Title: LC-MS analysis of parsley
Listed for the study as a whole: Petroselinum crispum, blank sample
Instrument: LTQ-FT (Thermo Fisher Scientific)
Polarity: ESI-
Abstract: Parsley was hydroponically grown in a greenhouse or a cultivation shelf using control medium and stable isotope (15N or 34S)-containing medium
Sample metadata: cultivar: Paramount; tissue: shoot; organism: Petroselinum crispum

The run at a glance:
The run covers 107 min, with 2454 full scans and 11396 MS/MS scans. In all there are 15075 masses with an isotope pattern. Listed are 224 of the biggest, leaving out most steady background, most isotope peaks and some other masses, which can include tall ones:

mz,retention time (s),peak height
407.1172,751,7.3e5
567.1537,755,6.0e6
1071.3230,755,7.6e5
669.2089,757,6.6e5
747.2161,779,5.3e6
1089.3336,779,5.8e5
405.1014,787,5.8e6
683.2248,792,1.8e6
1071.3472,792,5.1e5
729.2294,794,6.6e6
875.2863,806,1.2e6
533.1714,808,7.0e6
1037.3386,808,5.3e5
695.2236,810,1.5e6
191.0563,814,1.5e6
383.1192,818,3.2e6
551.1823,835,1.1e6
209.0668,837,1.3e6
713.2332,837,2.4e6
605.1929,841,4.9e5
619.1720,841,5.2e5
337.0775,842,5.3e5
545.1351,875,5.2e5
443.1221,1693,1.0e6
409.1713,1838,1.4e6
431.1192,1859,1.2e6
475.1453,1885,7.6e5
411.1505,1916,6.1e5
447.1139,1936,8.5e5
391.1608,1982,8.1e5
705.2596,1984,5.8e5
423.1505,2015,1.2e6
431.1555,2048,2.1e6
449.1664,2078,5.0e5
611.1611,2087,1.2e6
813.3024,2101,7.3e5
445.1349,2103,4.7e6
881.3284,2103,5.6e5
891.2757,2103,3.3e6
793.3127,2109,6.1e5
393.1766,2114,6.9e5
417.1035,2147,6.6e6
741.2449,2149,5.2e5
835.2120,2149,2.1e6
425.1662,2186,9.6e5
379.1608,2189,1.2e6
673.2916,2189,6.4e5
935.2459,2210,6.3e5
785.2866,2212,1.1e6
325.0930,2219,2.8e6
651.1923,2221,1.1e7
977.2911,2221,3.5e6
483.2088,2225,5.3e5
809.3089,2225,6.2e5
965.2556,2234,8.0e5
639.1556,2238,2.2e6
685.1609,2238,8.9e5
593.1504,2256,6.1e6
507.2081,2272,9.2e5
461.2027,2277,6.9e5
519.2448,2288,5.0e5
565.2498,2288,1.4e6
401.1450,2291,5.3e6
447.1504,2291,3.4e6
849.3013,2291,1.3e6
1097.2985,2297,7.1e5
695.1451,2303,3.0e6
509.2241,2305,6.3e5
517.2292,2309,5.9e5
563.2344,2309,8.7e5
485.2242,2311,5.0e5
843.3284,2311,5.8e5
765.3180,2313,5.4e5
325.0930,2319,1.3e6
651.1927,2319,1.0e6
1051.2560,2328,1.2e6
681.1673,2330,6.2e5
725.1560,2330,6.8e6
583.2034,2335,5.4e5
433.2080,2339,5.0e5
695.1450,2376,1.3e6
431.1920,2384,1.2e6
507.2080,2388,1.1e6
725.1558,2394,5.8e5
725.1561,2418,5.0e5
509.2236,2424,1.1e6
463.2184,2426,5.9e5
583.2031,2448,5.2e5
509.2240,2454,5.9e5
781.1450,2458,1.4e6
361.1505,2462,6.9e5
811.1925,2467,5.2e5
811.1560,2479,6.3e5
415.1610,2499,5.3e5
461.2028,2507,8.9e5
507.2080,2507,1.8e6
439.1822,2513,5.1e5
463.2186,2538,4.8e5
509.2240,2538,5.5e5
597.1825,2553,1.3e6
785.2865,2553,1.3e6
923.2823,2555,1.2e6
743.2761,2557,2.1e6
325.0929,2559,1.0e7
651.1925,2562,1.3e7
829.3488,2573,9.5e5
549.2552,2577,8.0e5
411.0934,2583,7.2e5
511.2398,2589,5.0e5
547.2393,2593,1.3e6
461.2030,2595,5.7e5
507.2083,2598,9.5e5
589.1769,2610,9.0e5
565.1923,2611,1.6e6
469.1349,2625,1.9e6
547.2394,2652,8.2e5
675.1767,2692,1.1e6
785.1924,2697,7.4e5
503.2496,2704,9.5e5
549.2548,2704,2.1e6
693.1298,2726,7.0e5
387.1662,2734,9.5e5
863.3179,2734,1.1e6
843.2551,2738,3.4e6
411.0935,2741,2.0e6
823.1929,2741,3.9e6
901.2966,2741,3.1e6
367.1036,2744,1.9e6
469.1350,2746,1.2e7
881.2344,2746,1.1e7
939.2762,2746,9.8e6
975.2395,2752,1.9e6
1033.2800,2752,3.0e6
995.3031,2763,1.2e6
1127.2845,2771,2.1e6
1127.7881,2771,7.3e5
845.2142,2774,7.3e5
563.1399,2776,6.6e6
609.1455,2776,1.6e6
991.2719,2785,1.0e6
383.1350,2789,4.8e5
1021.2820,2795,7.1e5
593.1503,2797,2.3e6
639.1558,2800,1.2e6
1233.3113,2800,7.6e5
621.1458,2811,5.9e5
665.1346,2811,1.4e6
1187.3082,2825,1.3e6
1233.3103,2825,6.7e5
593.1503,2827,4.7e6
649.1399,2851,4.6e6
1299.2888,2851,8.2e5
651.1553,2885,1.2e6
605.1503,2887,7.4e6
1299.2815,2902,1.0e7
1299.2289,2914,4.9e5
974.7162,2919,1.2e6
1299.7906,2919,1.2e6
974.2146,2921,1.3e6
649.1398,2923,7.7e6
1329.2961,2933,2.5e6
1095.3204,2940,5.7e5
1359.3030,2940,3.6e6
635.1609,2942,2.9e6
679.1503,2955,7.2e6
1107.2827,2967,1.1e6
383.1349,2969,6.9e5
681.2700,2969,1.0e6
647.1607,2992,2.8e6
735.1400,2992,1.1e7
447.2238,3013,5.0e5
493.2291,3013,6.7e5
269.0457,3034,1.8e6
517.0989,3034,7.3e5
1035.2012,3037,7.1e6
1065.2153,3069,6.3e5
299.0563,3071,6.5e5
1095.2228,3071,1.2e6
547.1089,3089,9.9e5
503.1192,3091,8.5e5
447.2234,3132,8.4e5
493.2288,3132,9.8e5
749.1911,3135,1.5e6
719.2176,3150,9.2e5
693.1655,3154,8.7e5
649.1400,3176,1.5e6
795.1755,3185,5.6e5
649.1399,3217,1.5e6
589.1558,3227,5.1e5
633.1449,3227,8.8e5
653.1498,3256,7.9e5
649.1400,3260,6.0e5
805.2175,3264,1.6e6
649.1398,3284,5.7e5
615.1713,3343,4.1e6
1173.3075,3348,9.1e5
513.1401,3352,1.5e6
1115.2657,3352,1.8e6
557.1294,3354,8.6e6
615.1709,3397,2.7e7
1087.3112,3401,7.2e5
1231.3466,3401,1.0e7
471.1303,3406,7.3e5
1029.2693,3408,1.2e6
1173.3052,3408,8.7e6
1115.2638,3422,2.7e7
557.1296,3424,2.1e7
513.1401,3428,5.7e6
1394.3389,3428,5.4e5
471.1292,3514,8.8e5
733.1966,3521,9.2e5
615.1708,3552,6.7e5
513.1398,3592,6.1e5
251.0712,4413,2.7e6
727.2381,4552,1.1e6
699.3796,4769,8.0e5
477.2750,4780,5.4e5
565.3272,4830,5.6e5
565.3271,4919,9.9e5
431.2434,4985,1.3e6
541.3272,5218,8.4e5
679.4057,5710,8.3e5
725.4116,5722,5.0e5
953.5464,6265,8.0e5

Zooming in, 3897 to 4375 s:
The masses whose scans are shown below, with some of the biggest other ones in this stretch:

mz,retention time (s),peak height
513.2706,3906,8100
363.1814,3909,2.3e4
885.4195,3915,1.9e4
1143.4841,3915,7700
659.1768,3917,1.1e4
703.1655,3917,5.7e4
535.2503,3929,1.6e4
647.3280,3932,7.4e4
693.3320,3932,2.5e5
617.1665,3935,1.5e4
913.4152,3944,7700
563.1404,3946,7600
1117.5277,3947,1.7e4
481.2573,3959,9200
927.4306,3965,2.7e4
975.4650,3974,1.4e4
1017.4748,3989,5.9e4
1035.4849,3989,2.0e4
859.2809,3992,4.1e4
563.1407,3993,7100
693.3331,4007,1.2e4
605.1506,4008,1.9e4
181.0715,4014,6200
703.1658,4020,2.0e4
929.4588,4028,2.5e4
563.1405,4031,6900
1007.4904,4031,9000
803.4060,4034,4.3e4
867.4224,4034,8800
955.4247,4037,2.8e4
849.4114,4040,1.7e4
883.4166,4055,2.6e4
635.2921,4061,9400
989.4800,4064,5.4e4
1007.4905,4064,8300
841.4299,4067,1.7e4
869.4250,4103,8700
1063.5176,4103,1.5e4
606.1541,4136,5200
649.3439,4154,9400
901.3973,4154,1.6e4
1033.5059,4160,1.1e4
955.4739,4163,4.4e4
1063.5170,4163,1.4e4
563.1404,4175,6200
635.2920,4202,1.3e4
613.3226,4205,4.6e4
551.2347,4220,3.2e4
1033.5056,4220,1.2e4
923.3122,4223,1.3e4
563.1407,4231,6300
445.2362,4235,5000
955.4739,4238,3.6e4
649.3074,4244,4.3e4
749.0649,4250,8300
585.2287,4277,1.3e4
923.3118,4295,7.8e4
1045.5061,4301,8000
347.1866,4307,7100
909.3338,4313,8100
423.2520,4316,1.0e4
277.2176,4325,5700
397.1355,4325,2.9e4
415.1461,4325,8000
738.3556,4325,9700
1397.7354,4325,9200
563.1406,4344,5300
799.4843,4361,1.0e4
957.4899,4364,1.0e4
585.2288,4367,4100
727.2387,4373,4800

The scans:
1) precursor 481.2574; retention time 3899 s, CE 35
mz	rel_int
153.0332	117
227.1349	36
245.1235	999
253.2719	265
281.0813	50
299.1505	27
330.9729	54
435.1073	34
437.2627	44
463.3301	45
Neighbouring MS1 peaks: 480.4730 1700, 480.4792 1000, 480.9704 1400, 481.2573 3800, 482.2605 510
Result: Ion formula C22H42O9P-; adduct and structure open. A better scan would help confirm this. Some main peaks are unassigned, so the spectrum may be mixed. The spectrum may be mixed.

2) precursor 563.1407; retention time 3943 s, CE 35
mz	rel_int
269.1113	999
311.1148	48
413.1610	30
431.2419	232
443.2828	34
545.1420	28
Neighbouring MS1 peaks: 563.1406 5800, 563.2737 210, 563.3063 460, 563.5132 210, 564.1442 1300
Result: Ion formula C26H27O14-; adduct and structure open. A better scan would help confirm this. Some main peaks are unassigned, so the spectrum may be mixed.

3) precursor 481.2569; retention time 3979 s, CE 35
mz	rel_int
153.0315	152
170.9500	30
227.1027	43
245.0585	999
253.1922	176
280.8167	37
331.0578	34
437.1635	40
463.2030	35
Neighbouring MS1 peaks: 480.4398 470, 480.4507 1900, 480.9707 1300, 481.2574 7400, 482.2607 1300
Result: A weak lead: LPG 16:1, C22H43O9P, [M-H]-. A better scan would help confirm this.
Peak formulas, by exact mass:
- 245.0585 C10H14O5P-
- 153.0315 C4H10O4P-

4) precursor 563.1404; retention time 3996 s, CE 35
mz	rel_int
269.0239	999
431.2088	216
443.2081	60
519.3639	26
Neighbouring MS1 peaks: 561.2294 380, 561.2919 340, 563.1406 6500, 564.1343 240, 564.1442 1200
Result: Ion C26H27O14-, likely [M-H]- of C26H28O14; structure open. A better scan would help confirm this.
Candidates for C26H28O14 [M-H]-, with the chance of each:
- 14% Apiin, O=c1cc(-c2ccc(O)cc2)oc2cc(OC3OC(CO)C(O)C(O)C3OC3OCC(O)(CO)C3O)cc(O)c12
- 86% other

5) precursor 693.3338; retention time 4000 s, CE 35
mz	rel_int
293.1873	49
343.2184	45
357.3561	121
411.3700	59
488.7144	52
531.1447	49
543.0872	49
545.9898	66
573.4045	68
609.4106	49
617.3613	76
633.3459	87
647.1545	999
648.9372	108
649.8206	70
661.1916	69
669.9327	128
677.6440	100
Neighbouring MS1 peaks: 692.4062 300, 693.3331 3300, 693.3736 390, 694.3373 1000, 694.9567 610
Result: Ion formula probably C32H53O16-. A better scan would help confirm this. Some main peaks are unassigned, so the spectrum may be mixed.

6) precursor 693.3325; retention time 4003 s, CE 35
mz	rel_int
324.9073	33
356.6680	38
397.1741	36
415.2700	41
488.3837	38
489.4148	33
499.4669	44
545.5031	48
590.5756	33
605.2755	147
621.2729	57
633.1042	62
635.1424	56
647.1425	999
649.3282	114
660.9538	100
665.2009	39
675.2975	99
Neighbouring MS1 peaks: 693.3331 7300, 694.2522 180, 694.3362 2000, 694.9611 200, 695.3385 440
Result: Ion formula probably C32H53O16-. A better scan would help confirm this. Some main peaks are unassigned, so the spectrum may be mixed.

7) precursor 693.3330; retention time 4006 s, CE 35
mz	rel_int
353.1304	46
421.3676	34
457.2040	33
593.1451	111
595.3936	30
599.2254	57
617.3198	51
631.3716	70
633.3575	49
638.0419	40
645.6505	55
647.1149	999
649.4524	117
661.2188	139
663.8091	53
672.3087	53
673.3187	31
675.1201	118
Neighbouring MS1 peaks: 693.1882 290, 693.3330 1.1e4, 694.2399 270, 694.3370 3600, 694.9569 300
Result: Ion formula probably C32H53O16-. A better scan would help confirm this. Some main peaks are unassigned, so the spectrum may be mixed.

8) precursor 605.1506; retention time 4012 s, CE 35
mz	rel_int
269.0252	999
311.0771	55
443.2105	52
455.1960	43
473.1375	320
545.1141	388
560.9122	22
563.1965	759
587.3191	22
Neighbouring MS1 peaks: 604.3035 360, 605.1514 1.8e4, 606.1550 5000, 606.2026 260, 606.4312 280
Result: Ion formula probably C28H29O15-. A better scan would help confirm this. Some main peaks are unassigned, so the spectrum may be mixed.

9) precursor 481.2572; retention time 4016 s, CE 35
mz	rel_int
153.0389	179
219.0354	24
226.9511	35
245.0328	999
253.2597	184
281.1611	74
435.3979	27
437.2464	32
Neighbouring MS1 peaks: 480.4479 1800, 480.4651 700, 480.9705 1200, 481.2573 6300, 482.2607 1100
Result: Ion formula probably C22H42O9P-. A better scan would help confirm this. Some main peaks are unassigned, so the spectrum may be mixed.

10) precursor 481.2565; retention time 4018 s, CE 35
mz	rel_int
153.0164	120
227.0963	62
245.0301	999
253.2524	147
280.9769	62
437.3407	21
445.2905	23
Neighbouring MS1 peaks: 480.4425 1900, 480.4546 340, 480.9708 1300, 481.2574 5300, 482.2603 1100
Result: Ion formula probably C22H42O9P-. A better scan would help confirm this.

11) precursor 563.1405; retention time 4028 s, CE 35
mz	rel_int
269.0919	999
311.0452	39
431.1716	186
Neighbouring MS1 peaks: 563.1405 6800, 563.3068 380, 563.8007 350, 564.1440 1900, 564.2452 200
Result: Tentative formulas, best first: C18H33N2O14P2-, score 0.13. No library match.

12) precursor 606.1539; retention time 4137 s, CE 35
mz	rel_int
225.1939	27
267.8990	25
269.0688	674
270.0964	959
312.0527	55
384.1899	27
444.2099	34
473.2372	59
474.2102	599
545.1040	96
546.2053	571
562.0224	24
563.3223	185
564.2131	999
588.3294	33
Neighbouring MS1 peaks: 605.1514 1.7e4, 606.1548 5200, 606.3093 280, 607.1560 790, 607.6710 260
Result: Ion formula probably C28H29O15-. What was isolated is the M+1 isotope of that ion.

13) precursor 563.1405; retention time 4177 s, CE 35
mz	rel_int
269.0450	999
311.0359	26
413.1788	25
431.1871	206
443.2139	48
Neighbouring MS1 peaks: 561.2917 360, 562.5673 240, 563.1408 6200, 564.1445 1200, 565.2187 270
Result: Ion formula C26H27O14-; adduct and structure open.
Peak formulas, by exact mass:
- 269.0450 C15H9O5-
Candidates for C26H28O14 [M-H]-, with the chance of each:
- 13% Apiin, O=c1cc(-c2ccc(O)cc2)oc2cc(OC3OC(CO)C(O)C(O)C3OC3OCC(O)(CO)C3O)cc(O)c12
- 4% O=c1cc(-c2ccc(O)cc2)oc2cc(OC3OC(CO)C(OC4OCC(O)(CO)C4O)C(O)C3O)cc(O)c12
- 4% O=c1cc(-c2ccc(OC3OC(CO)C(OC4OC(CO)C(O)C4O)C(O)C3O)cc2)oc2cc(O)cc(O)c12
- 79% other

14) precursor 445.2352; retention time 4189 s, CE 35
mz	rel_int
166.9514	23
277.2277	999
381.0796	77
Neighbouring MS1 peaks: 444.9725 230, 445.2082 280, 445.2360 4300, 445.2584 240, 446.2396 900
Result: Tentative formulas, best first: C24H33N2O6-, score 0.16. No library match.

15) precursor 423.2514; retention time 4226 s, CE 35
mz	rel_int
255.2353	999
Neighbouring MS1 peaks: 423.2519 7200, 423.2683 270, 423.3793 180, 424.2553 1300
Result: Ion formula probably C20H40O7P-.

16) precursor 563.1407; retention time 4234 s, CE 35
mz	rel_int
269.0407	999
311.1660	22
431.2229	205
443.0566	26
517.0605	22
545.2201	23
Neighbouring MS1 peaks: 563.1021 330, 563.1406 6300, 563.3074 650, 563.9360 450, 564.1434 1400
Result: Ion formula probably C26H27O14-. A better scan would help confirm this.
Candidates, with the chance of each:
- 10% 6'-Malonyl-3-Glu Medicarpin (NMR), COc1ccc2c(c1)OC1c3ccc(OC4OC(COC(=O)CC(=O)O)C(O)C(O)C4O)cc3OCC21 as [M+HCOO]-
- 7% Apiin, O=c1cc(-c2ccc(O)cc2)oc2cc(OC3OC(CO)C(O)C(O)C3OC3OCC(O)(CO)C3O)cc(O)c12 as [M-H]-
- 83% other

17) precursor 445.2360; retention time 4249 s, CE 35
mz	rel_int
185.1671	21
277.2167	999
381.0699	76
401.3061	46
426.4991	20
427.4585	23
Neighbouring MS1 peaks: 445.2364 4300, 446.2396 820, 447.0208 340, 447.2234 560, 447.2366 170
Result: Tentative formulas, best first: C22H38O7P-, score 0.48. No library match.

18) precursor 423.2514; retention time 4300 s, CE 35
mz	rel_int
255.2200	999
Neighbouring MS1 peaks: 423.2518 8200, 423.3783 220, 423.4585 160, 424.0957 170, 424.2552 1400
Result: Ion formula probably C20H40O7P-. A better scan would help confirm this.

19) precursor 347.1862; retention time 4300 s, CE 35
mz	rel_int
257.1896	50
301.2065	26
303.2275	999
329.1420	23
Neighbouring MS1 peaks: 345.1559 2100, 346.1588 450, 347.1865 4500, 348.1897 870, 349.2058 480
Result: Ion formula probably C20H27O5-. Some main peaks are unassigned, so the spectrum may be mixed.

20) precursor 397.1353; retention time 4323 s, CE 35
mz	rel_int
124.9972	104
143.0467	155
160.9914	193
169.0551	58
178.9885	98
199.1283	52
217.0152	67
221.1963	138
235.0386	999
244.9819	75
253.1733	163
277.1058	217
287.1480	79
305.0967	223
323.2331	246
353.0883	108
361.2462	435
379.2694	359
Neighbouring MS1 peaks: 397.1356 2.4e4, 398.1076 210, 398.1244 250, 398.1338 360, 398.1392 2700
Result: Ion formula probably C15H25O12-. A better scan would help confirm this. Some main peaks are unassigned, so the spectrum may be mixed.

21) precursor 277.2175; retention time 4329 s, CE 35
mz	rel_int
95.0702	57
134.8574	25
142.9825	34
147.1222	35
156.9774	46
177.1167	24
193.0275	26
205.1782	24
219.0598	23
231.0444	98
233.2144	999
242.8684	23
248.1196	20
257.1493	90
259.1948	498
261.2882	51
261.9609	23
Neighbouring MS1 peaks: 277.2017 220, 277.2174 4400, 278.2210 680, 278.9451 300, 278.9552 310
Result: Ion formula probably C18H29O2-. Some main peaks are unassigned, so the spectrum may be mixed.

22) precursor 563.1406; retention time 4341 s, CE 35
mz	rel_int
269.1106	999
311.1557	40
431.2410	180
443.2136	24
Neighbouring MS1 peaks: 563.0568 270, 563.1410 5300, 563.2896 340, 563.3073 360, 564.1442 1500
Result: Ion formula probably C26H27O14-. A better scan would help confirm this. Some main peaks are unassigned, so the spectrum may be mixed.

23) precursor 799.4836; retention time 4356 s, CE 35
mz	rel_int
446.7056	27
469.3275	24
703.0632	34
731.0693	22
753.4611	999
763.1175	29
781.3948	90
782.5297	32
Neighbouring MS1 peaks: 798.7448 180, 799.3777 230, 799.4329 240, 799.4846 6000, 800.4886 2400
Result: Ion formula probably C42H71O14-. A better scan would help confirm this. Some main peaks are unassigned, so the spectrum may be mixed.

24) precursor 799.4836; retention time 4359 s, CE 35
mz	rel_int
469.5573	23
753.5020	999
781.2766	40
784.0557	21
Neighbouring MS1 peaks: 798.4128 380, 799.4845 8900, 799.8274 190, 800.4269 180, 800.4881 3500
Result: Ion formula probably C42H71O14-. Some main peaks are unassigned, so the spectrum may be mixed.

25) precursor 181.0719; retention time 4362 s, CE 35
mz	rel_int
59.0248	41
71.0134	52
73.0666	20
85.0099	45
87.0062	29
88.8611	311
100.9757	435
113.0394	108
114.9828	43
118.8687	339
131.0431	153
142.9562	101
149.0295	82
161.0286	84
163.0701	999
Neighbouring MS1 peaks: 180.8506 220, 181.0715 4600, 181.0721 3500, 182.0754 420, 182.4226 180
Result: Formula: undetermined. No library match. The spectrum may be mixed.

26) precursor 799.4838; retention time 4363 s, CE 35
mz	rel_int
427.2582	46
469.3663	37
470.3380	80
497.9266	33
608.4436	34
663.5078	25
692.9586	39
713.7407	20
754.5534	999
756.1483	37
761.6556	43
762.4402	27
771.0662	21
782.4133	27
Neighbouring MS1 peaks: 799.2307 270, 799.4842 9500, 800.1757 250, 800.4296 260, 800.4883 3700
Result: Ion formula probably C42H71O14-. A better scan would help confirm this. Some main peaks are unassigned, so the spectrum may be mixed.

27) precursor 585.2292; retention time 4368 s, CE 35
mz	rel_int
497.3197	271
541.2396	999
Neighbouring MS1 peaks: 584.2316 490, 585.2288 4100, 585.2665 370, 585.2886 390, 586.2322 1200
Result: Losses from the precursor: CO2 to 541.2396. Tentative formulas, best first: C26H37N2O13-, score 0.14; C38H33O6-, score 0.14. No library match.

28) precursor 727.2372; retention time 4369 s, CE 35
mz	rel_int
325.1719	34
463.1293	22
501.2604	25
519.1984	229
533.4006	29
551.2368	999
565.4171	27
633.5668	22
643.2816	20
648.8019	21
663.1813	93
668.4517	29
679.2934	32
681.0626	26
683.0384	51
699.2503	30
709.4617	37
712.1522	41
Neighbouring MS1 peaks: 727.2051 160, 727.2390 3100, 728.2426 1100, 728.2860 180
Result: Tentative formulas, best first: C35H39N2O15-, score 0.14. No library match.

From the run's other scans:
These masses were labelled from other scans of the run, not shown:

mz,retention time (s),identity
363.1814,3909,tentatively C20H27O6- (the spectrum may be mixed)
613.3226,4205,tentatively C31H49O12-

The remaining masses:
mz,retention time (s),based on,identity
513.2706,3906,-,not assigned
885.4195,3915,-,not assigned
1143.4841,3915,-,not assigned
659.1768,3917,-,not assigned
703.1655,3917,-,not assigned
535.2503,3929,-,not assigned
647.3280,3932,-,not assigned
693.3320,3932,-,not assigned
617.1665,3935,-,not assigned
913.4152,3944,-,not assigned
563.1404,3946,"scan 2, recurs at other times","probably C26H27O14- (the spectrum may be mixed) (perhaps background, or a peak's tail)"
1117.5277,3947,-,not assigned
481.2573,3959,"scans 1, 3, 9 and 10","tentatively LPG 16:1, C22H43O9P [M-H]-"
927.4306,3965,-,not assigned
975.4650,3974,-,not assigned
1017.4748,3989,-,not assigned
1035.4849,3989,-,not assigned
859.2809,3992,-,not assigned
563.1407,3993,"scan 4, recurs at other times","probably C26H28O14 [M-H]- (perhaps background, or a peak's tail)"
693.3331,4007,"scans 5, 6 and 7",tentatively C32H53O16- (the spectrum may be mixed)
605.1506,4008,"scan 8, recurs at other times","tentatively C28H29O15- (the spectrum may be mixed) (perhaps background, or a peak's tail)"
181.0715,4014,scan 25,not assigned
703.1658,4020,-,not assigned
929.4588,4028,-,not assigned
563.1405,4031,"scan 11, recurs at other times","not assigned (perhaps background, or a peak's tail)"
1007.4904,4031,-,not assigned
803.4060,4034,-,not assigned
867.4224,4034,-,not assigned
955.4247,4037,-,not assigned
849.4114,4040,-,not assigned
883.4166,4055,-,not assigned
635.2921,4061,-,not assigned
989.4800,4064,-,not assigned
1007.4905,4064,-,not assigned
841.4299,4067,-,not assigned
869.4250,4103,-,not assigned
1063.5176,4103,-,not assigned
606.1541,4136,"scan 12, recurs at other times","perhaps an isotope peak of C28H29O15- (perhaps background, or a peak's tail)"
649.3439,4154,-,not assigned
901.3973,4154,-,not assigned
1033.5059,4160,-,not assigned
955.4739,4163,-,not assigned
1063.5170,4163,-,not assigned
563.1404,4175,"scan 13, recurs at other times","C26H27O14- (perhaps background, or a peak's tail)"
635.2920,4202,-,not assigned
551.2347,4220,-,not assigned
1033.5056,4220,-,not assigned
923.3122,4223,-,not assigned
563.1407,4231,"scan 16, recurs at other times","tentatively C26H27O14- (perhaps background, or a peak's tail)"
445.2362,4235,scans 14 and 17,not assigned
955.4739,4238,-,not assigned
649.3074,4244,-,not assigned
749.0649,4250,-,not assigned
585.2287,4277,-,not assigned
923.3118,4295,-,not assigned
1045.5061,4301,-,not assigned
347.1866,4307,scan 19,tentatively C20H27O5- (the spectrum may be mixed)
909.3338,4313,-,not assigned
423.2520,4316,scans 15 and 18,tentatively C20H40O7P-
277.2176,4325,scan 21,tentatively C18H29O2- (the spectrum may be mixed)
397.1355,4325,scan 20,tentatively C15H25O12- (the spectrum may be mixed)
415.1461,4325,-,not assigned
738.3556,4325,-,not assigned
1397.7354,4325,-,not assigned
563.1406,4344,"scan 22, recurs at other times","tentatively C26H27O14- (the spectrum may be mixed) (perhaps background, or a peak's tail)"
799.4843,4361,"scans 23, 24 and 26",tentatively C42H71O14- (the spectrum may be mixed)
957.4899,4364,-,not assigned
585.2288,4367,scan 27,not assigned
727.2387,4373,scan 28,not assigned